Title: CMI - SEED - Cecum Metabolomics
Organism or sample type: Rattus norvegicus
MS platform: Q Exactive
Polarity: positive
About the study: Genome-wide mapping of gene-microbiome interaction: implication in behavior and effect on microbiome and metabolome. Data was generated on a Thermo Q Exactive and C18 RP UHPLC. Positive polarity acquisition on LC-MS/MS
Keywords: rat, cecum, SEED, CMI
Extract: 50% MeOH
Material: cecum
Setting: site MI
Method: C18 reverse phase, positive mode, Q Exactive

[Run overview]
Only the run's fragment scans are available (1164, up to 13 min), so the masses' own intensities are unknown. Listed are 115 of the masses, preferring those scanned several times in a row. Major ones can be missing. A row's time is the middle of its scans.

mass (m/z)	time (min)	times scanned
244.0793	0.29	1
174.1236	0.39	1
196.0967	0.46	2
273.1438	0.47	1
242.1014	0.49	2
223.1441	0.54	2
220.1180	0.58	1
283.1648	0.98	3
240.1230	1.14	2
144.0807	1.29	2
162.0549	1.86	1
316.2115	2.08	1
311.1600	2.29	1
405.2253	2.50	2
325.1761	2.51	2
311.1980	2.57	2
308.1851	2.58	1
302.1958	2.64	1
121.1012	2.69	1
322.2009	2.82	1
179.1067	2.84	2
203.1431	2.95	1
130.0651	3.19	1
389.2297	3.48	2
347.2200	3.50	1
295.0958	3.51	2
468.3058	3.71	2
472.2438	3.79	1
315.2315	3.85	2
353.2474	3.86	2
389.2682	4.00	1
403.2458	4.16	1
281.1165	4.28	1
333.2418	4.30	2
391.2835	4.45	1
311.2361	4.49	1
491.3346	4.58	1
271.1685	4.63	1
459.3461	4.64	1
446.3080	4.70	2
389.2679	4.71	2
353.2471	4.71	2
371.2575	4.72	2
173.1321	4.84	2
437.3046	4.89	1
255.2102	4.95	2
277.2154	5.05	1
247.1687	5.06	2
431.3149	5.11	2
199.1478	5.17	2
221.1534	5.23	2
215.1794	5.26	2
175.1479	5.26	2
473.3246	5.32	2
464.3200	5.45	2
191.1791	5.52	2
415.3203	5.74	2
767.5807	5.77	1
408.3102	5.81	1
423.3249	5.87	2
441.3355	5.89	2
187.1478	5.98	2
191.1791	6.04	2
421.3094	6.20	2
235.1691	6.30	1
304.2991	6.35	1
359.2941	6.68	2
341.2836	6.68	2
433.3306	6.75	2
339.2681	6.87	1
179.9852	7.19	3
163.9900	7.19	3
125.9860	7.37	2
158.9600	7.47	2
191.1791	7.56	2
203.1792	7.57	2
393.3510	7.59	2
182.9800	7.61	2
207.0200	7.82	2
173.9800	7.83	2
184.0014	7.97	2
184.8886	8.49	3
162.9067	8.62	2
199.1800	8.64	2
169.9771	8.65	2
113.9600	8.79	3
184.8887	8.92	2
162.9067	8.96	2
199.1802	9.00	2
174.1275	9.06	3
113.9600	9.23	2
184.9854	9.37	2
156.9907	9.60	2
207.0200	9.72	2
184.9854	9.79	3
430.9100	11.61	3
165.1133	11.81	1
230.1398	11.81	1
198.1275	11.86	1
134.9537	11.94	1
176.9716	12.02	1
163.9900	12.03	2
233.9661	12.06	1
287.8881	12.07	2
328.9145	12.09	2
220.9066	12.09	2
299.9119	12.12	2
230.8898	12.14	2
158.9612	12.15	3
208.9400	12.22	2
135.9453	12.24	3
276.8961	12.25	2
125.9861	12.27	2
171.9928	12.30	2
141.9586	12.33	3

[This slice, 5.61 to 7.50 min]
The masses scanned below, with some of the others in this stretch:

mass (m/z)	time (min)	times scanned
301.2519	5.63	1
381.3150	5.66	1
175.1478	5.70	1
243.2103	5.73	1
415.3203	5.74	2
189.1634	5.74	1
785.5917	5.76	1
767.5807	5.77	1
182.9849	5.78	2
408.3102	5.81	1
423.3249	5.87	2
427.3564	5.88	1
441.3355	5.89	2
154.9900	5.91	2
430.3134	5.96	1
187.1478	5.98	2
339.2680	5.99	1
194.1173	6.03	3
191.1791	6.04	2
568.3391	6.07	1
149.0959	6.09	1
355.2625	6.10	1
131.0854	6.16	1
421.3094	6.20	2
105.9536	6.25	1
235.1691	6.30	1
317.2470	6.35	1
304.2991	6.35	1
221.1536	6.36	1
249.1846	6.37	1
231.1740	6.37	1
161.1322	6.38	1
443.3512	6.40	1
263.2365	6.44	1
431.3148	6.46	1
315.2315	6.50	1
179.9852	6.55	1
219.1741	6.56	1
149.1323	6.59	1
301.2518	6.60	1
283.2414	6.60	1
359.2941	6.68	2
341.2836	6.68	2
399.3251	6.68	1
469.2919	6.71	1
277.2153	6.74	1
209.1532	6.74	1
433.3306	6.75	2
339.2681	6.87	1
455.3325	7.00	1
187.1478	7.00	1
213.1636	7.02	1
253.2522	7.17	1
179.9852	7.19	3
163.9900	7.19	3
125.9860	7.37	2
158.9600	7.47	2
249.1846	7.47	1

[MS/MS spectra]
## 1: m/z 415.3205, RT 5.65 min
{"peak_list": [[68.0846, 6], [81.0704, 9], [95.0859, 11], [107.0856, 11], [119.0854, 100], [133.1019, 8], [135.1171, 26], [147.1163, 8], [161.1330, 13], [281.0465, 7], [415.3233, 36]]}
Ion formula C27H43O3+; adduct and structure open. Estimated probability 1.00.
Fragment ions:
- 415.3233 C27H43O3+ precursor
- 161.1330 C12H17+
- 147.1163 C11H15+
- 135.1171 C10H15+
- 133.1019 C10H13+
- 119.0854 C9H11+
- 107.0856 C8H11+
- 95.0859 C7H11+
- 81.0704 C6H9+

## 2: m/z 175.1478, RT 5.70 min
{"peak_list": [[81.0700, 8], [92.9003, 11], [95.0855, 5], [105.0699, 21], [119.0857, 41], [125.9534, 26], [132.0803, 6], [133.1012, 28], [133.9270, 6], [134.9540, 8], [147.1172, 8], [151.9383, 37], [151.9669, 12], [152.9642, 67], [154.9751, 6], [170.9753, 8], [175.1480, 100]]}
Ion formula C13H19+; adduct and structure open. A better scan would help confirm this.

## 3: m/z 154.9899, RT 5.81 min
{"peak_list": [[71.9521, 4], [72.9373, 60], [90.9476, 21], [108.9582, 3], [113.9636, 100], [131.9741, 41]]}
Reads as inorganic or metal-containing ion. Estimated probability 0.80.

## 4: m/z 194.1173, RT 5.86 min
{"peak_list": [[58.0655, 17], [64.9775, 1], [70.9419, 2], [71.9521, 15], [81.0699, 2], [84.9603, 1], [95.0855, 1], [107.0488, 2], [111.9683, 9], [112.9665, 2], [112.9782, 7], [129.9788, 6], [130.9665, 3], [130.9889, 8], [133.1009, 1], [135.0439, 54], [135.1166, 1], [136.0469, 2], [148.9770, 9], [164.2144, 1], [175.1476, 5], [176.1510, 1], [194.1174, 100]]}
Likely formula C11H16NO2 ([M]+, ion C11H16NO2+). Estimated probability 0.80.
Fragment ions:
- 194.1174 C11H16NO2+ precursor
- 135.0439 C8H7O2+
- 107.0488 C7H7O+
- 58.0655 C3H8N+
Candidates for C11H16NO2 [M]+, with the chance of each:
- (4-carboxyphenyl)methyl-trimethylazanium, C[N+](C)(C)Cc1ccc(C(=O)O)cc1 0.48
- (3-carboxyphenyl)methyl-trimethylazanium, C[N+](C)(C)Cc1cccc(C(=O)O)c1 0.03
- not listed 0.49

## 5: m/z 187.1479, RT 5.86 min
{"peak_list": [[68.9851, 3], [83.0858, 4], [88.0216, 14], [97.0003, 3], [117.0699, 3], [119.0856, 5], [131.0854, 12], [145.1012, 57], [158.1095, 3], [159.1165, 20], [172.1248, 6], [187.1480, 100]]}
Ion formula C14H19+; adduct and structure open. Estimated probability 1.00.
Fragment ions:
- 187.1480 C14H19+ precursor
- 172.1248 C13H16+•
- 159.1165 C12H15+
- 145.1012 C11H13+
- 131.0854 C10H11+
- 119.0856 C9H11+
- 117.0699 C9H9+
- 83.0858 C6H11+

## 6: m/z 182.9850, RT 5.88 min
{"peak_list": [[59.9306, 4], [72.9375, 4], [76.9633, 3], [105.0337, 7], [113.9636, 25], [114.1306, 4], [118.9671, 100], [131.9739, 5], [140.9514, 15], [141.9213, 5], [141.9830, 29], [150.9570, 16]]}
Reads as inorganic or metal-containing ion. Estimated probability 0.80.

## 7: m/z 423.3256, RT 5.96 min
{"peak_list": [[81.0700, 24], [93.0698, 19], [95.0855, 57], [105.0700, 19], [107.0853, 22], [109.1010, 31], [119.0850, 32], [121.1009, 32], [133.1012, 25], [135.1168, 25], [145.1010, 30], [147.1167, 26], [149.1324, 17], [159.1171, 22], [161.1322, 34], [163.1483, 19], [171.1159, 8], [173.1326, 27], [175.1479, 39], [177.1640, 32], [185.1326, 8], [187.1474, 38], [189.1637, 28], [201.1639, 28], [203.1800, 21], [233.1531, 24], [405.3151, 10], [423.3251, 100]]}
Ion formula C29H43O2+; adduct and structure open. Estimated probability 1.00.
Fragment ions:
- 423.3251 C29H43O2+ precursor
- 405.3151 C29H41O+
- 233.1531 C15H21O2+
- 203.1800 C15H23+
- 201.1639 C15H21+
- 189.1637 C14H21+
- 187.1474 C14H19+
- 185.1326 C14H17+
- 177.1640 C13H21+
- 175.1479 C13H19+
- 173.1326 C13H17+
- 171.1159 C13H15+
- 163.1483 C12H19+
- 161.1322 C12H17+
- 159.1171 C12H15+
- 149.1324 C11H17+
- 147.1167 C11H15+
- 145.1010 C11H13+
- 135.1168 C10H15+
- 133.1012 C10H13+
- 121.1009 C9H13+
- 119.0850 C9H11+
- 109.1010 C8H13+
- 107.0853 C8H11+
- 105.0700 C8H9+
- 95.0855 C7H11+
- 93.0698 C7H9+
- 81.0700 C6H9+

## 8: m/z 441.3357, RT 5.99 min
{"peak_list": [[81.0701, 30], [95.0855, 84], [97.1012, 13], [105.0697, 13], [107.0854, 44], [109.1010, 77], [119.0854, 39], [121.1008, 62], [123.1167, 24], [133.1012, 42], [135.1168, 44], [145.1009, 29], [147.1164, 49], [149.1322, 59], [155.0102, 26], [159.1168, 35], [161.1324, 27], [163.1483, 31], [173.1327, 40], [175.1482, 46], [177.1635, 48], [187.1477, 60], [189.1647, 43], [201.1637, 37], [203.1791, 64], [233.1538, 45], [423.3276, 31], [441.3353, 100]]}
Ion formula C29H45O3+; adduct and structure open. Estimated probability 1.00.
Fragment ions:
- 441.3353 C29H45O3+ precursor
- 233.1538 C15H21O2+
- 203.1791 C15H23+
- 201.1637 C15H21+
- 187.1477 C14H19+
- 177.1635 C13H21+
- 175.1482 C13H19+
- 173.1327 C13H17+
- 163.1483 C12H19+
- 161.1324 C12H17+
- 159.1168 C12H15+
- 149.1322 C11H17+
- 147.1164 C11H15+
- 145.1009 C11H13+
- 135.1168 C10H15+
- 133.1012 C10H13+
- 123.1167 C9H15+
- 121.1008 C9H13+
- 119.0854 C9H11+
- 109.1010 C8H13+
- 107.0854 C8H11+
- 105.0697 C8H9+
- 97.1012 C7H13+
- 95.0855 C7H11+
- 81.0701 C6H9+

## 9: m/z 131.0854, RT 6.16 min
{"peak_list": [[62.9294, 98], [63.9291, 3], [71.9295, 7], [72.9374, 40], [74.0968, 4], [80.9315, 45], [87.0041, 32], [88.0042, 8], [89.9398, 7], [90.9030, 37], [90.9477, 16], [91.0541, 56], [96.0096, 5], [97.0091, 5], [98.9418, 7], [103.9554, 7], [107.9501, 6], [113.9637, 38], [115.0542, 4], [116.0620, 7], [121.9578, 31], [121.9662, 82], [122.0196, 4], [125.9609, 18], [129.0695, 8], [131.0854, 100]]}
Best ion formula, uncertain: C10H11+. Some main peaks are unassigned, so the spectrum may be mixed.

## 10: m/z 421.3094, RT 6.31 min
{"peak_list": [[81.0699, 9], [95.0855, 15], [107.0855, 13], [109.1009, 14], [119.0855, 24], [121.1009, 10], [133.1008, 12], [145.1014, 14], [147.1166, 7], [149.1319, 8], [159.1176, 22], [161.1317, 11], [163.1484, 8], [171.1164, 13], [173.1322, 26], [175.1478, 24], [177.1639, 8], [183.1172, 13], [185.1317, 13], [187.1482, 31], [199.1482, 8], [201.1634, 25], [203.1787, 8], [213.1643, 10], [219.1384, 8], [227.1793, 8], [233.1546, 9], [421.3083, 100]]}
Ion formula C29H41O2+; adduct and structure open. Estimated probability 0.99.
Fragment ions:
- 421.3083 C29H41O2+ precursor
- 227.1793 C17H23+
- 219.1384 C14H19O2+
- 213.1643 C16H21+
- 203.1787 C15H23+
- 201.1634 C15H21+
- 199.1482 C15H19+
- 187.1482 C14H19+
- 185.1317 C14H17+
- 183.1172 C14H15+
- 177.1639 C13H21+
- 175.1478 C13H19+
- 173.1322 C13H17+
- 171.1164 C13H15+
- 163.1484 C12H19+
- 161.1317 C12H17+
- 159.1176 C12H15+
- 149.1319 C11H17+
- 147.1166 C11H15+
- 145.1014 C11H13+
- 133.1008 C10H13+
- 121.1009 C9H13+
- 119.0855 C9H11+
- 109.1009 C8H13+
- 107.0855 C8H11+
- 95.0855 C7H11+
- 81.0699 C6H9+

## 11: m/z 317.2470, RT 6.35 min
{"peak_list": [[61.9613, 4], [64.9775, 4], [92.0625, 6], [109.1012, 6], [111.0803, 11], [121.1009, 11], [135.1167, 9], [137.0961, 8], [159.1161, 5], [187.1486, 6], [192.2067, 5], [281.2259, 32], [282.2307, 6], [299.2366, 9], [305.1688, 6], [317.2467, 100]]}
Likely formula C21H32O2 ([M+H]+, ion C21H33O2+). Estimated probability 0.96.
Fragment ions:
- 317.2467 C21H33O2+ precursor
- 299.2366 C21H31O+
- 281.2259 C21H29+
- 187.1486 C14H19+
- 159.1161 C12H15+
- 137.0961 C9H13O+
- 135.1167 C10H15+
- 121.1009 C9H13+
- 111.0803 C7H11O+
- 109.1012 C8H13+
- 92.0625 C7H8+•
Candidates for C21H32O2 [M+H]+, with the chance of each:
- CC(=O)C1=CCC2C3CCC4CC(O)CCC4(C)C3CCC12C 0.13
- CC1=C2CCC3C(CCC4(C)C3CCC4(C)O)C2(C)CCC1=O 0.07
- C=CC12CCC(C)(O)CC1=CCC1C2CCC2(C)C(O)CCC12 0.07
- 17alpha,2alpha-Dimethyl-17beta-hydroxy-4-androsten-3-one, CC1CC2(C)C(=CC1=O)CCC1C2CCC2(C)C1CCC2(C)O 0.07
- CC1=C2CCC3C4CCC(O)C4(C)CCC3C2(C)C(C)CC1=O 0.06
- not listed 0.60

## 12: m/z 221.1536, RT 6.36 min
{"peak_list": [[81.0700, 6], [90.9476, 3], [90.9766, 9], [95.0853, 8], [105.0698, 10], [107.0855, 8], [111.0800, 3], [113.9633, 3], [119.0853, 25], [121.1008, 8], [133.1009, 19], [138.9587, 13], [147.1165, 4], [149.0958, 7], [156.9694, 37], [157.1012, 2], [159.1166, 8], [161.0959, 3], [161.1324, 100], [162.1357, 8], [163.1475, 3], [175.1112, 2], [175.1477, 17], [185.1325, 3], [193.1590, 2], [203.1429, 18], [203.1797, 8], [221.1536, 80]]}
Ion formula C14H21O2+; adduct and structure open. Estimated probability 1.00.
Fragment ions:
- 221.1536 C14H21O2+ precursor
- 203.1429 C14H19O+
- 175.1477 C13H19+
- 161.1324 C12H17+
- 159.1166 C12H15+
- 149.0958 C10H13O+
- 133.1009 C10H13+
- 121.1008 C9H13+
- 119.0853 C9H11+
- 107.0855 C8H11+
- 105.0698 C8H9+
- 95.0853 C7H11+
- 81.0700 C6H9+

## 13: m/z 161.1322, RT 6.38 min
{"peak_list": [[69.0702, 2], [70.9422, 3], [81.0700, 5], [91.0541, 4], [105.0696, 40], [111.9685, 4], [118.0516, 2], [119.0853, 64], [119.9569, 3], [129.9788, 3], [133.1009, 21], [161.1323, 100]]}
Ion formula C12H17+; adduct and structure open. Estimated probability 1.00.
Fragment ions:
- 161.1323 C12H17+ precursor
- 133.1009 C10H13+
- 119.0853 C9H11+
- 105.0696 C8H9+
- 91.0541 C7H7+
- 81.0700 C6H9+

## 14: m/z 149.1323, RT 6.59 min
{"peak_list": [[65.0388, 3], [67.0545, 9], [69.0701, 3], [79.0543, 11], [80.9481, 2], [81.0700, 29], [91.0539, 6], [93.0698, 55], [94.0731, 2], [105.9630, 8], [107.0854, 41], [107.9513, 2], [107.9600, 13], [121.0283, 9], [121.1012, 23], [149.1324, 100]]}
Ion formula C11H17+; adduct and structure open. Estimated probability 1.00.
Fragment ions:
- 149.1324 C11H17+ precursor
- 121.1012 C9H13+
- 107.0854 C8H11+
- 93.0698 C7H9+
- 91.0539 C7H7+
- 81.0700 C6H9+
- 79.0543 C6H7+
- 69.0701 C5H9+
- 67.0545 C5H7+
- 65.0388 C5H5+

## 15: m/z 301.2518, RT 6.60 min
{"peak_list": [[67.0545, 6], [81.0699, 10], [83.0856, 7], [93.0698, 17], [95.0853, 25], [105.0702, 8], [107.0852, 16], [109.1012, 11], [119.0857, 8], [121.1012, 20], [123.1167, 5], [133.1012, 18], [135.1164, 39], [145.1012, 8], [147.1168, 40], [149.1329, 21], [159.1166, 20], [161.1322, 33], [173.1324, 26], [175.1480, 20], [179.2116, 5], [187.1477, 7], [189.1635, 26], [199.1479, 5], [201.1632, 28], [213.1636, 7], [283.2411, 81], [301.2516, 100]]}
Ion formula C21H33O+; adduct and structure open. Estimated probability 1.00.
Fragment ions:
- 301.2516 C21H33O+ precursor
- 283.2411 C21H31+
- 213.1636 C16H21+
- 201.1632 C15H21+
- 199.1479 C15H19+
- 189.1635 C14H21+
- 187.1477 C14H19+
- 175.1480 C13H19+
- 173.1324 C13H17+
- 161.1322 C12H17+
- 159.1166 C12H15+
- 149.1329 C11H17+
- 147.1168 C11H15+
- 145.1012 C11H13+
- 135.1164 C10H15+
- 133.1012 C10H13+
- 123.1167 C9H15+
- 121.1012 C9H13+
- 119.0857 C9H11+
- 109.1012 C8H13+
- 107.0852 C8H11+
- 105.0702 C8H9+
- 95.0853 C7H11+
- 93.0698 C7H9+
- 83.0856 C6H11+
- 81.0699 C6H9+
- 67.0545 C5H7+

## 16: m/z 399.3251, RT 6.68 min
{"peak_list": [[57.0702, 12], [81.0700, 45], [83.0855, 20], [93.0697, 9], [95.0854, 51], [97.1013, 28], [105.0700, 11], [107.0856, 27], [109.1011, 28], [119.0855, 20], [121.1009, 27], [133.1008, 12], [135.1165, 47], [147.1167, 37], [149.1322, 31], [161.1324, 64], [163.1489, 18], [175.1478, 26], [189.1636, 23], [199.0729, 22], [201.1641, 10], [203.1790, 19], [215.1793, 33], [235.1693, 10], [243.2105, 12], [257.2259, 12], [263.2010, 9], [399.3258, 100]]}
Likely formula C27H46O4 ([M+H-2H2O]+, ion C27H43O2+). Estimated probability 0.73. Likely class: Steroids and steroid derivatives.
Fragment ions:
- 399.3258 C27H43O2+ precursor
- 263.2010 C17H27O2+
- 257.2259 C19H29+
- 243.2105 C18H27+
- 235.1693 C15H23O2+
- 215.1793 C16H23+
- 203.1790 C15H23+
- 201.1641 C15H21+
- 189.1636 C14H21+
- 175.1478 C13H19+
- 163.1489 C12H19+
- 161.1324 C12H17+
- 149.1322 C11H17+
- 147.1167 C11H15+
- 135.1165 C10H15+
- 133.1008 C10H13+
- 121.1009 C9H13+
- 119.0855 C9H11+
- 109.1011 C8H13+
- 107.0856 C8H11+
- 105.0700 C8H9+
- 97.1013 C7H13+
- 95.0854 C7H11+
- 93.0697 C7H9+
- 83.0855 C6H11+
- 81.0700 C6H9+
- 57.0702 C4H9+
Candidates, with the chance of each:
- 3beta,7beta-Dihydroxy-5beta-cholestan-26-oic acid, CC(CCCC(C)C1CCC2C3C(O)CC4CC(O)CCC4(C)C3CCC12C)C(=O)O as [M+H-2H2O]+ 0.21
- 3-hydroxy-5-cholestenoic acid, CC(CCCC(C)C1CCC2C3CC=C4CC(O)CCC4(C)C3CCC12C)C(=O)O as [M+H-H2O]+ 0.20
- not listed 0.59

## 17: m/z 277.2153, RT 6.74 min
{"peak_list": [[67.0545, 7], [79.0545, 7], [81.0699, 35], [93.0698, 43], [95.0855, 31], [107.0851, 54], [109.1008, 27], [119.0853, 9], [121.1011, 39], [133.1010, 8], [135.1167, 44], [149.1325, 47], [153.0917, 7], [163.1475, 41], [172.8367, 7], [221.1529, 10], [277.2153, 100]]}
Ion formula C18H29O2+; adduct and structure open. Estimated probability 1.00. Likely class: Fatty Acyls.
Fragment ions:
- 277.2153 C18H29O2+ precursor
- 221.1529 C14H21O2+
- 163.1475 C12H19+
- 153.0917 C9H13O2+
- 149.1325 C11H17+
- 135.1167 C10H15+
- 133.1010 C10H13+
- 121.1011 C9H13+
- 119.0853 C9H11+
- 109.1008 C8H13+
- 107.0851 C8H11+
- 95.0855 C7H11+
- 93.0698 C7H9+
- 81.0699 C6H9+
- 79.0545 C6H7+
- 67.0545 C5H7+

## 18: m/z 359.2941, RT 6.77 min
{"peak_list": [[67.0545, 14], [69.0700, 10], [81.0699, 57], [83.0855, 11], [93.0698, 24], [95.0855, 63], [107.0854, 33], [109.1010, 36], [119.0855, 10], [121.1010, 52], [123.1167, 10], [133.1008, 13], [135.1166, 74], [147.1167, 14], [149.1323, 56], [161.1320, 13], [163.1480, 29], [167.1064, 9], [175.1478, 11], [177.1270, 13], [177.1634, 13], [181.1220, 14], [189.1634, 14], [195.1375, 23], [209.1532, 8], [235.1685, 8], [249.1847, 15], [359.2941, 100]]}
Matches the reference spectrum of Lithocholic acid. Formula C24H40O3, ion [M+H-H2O]+, structure CC(CCC(=O)O)C1CCC2C3CCC4CC(O)CCC4(C)C3CCC12C.
Fragment ions:
- 359.2941 C24H39O2+ precursor
- 249.1847 C16H25O2+
- 235.1685 C15H23O2+
- 209.1532 C13H21O2+
- 195.1375 C12H19O2+
- 189.1634 C14H21+
- 181.1220 C11H17O2+
- 177.1634 C13H21+
- 177.1270 C12H17O+
- 175.1478 C13H19+
- 167.1064 C10H15O2+
- 163.1480 C12H19+
- 161.1320 C12H17+
- 149.1323 C11H17+
- 147.1167 C11H15+
- 135.1166 C10H15+
- 133.1008 C10H13+
- 123.1167 C9H15+
- 121.1010 C9H13+
- 119.0855 C9H11+
- 109.1010 C8H13+
- 107.0854 C8H11+
- 95.0855 C7H11+
- 93.0698 C7H9+
- 83.0855 C6H11+
- 81.0699 C6H9+
- 69.0700 C5H9+
- 67.0545 C5H7+

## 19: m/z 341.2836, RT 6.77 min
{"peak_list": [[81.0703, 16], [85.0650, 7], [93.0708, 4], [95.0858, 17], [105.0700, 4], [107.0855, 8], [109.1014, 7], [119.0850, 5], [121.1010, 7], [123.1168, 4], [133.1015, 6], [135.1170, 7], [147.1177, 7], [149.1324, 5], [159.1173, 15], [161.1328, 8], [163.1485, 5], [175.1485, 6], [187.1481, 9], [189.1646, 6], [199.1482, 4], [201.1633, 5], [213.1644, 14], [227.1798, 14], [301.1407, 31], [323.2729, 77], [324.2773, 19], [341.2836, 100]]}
Ion formula C24H37O+; adduct and structure open. Estimated probability 1.00.
Fragment ions:
- 341.2836 C24H37O+ precursor
- 323.2729 C24H35+
- 227.1798 C17H23+
- 213.1644 C16H21+
- 201.1633 C15H21+
- 199.1482 C15H19+
- 189.1646 C14H21+
- 187.1481 C14H19+
- 175.1485 C13H19+
- 163.1485 C12H19+
- 161.1328 C12H17+
- 159.1173 C12H15+
- 149.1324 C11H17+
- 147.1177 C11H15+
- 135.1170 C10H15+
- 133.1015 C10H13+
- 123.1168 C9H15+
- 121.1010 C9H13+
- 119.0850 C9H11+
- 109.1014 C8H13+
- 107.0855 C8H11+
- 105.0700 C8H9+
- 95.0858 C7H11+
- 85.0650 C5H9O+
- 81.0703 C6H9+
Candidates, with the chance of each:
- CC(CCC=O)C1CCC2C3CCC4CC(O)CCC4(C)C3=CCC12C as [M+H-H2O]+ 0.04
- CC(=O)CCCC1CCC2C3CC=C4CC(O)CCC4(C)C3CCC12C as [M+H-H2O]+ 0.03
- Lithocholic acid, CC(CCC(=O)O)C1CCC2C3CCC4CC(O)CCC4(C)C3CCC12C as [M+H-2H2O]+ 0.03
- not listed 0.90

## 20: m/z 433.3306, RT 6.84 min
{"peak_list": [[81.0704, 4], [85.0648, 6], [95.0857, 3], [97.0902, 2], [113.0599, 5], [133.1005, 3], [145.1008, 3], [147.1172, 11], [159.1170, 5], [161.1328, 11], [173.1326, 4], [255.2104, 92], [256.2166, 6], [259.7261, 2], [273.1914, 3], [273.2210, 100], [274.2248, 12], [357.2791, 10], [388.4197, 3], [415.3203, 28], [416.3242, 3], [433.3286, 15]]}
Ion formula C27H45O4+; adduct and structure open. Estimated probability 1.00.
Fragment ions:
- 433.3286 C27H45O4+ precursor
- 415.3203 C27H43O3+
- 357.2791 C24H37O2+
- 273.2210 C19H29O+
- 255.2104 C19H27+
- 161.1328 C12H17+
- 159.1170 C12H15+
- 147.1172 C11H15+
- 113.0599 C6H9O2+
- 85.0648 C5H9O+

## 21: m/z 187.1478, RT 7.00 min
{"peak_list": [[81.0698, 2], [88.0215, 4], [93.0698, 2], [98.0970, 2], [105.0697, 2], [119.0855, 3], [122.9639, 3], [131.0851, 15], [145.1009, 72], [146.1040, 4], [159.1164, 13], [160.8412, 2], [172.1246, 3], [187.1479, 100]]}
Ion formula C14H19+; adduct and structure open. Estimated probability 1.00.
Fragment ions:
- 187.1479 C14H19+ precursor
- 159.1164 C12H15+
- 145.1009 C11H13+
- 131.0851 C10H11+
- 119.0855 C9H11+

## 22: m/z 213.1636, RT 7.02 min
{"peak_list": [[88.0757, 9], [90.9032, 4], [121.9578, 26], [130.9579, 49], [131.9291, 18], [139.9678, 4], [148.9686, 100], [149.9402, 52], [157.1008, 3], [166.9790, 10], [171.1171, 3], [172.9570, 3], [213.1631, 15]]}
Best ion formula, uncertain: C16H21+. Possibly formed in the source. Some main peaks are unassigned, so the spectrum may be mixed.

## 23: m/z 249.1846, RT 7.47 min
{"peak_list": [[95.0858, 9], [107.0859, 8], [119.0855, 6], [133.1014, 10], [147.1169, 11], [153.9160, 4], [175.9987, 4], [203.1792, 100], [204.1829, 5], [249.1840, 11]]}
Ion formula C16H25O2+; adduct and structure open. Estimated probability 1.00.
Fragment ions:
- 249.1840 C16H25O2+ precursor
- 203.1792 C15H23+
- 147.1169 C11H15+
- 133.1014 C10H13+
- 119.0855 C9H11+
- 107.0859 C8H11+
- 95.0858 C7H11+

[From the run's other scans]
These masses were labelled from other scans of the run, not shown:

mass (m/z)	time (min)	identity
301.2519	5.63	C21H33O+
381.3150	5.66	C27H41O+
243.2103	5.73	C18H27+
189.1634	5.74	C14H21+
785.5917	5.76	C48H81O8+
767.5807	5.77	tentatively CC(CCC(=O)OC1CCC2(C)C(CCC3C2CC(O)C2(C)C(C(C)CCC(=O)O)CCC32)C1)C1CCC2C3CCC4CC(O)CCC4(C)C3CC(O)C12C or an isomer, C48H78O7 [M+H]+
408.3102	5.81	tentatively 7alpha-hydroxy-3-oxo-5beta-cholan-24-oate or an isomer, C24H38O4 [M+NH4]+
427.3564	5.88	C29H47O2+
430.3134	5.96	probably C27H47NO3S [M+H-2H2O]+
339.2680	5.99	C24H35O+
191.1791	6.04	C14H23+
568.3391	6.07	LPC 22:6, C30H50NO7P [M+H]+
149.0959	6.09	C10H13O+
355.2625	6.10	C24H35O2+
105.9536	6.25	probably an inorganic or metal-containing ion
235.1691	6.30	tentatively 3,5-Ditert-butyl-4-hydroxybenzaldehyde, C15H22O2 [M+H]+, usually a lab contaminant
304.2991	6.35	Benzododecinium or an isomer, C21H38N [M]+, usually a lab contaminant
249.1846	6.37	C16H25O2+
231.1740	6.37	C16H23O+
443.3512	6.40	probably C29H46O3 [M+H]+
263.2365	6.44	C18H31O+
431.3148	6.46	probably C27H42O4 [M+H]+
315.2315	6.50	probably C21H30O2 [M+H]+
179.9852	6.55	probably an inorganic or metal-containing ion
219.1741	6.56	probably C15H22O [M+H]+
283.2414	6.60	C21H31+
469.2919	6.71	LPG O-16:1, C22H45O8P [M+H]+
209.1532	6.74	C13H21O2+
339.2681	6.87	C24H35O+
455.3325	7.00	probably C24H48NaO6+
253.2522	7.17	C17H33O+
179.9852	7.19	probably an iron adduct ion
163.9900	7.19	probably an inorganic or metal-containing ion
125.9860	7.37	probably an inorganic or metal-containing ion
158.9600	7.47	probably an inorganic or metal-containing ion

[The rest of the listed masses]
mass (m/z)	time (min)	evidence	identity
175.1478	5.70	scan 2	probably C13H19+
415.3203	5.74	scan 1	C27H43O3+
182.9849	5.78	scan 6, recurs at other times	probably an inorganic or metal-containing ion (perhaps background, or a peak's tail)
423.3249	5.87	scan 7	C29H43O2+
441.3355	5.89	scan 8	C29H45O3+
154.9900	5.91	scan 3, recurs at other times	probably an inorganic or metal-containing ion (perhaps background, or a peak's tail)
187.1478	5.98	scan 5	C14H19+
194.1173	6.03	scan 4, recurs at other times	probably C11H16NO2 [M]+ (perhaps background, or a peak's tail)
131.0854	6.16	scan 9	tentatively C10H11+ (the spectrum may be mixed)
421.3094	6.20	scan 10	C29H41O2+
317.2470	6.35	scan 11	probably C21H32O2 [M+H]+
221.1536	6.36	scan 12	C14H21O2+
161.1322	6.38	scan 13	C12H17+
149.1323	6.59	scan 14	C11H17+
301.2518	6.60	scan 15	C21H33O+
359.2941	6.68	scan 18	putatively Lithocholic acid, C24H40O3 [M+H-H2O]+
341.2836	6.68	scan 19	C24H37O+
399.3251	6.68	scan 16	probably C27H46O4 [M+H-2H2O]+
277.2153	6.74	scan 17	C18H29O2+
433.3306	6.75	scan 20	C27H45O4+
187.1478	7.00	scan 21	C14H19+
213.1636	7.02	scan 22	tentatively C16H21+ (the spectrum may be mixed)
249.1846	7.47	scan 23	C16H25O2+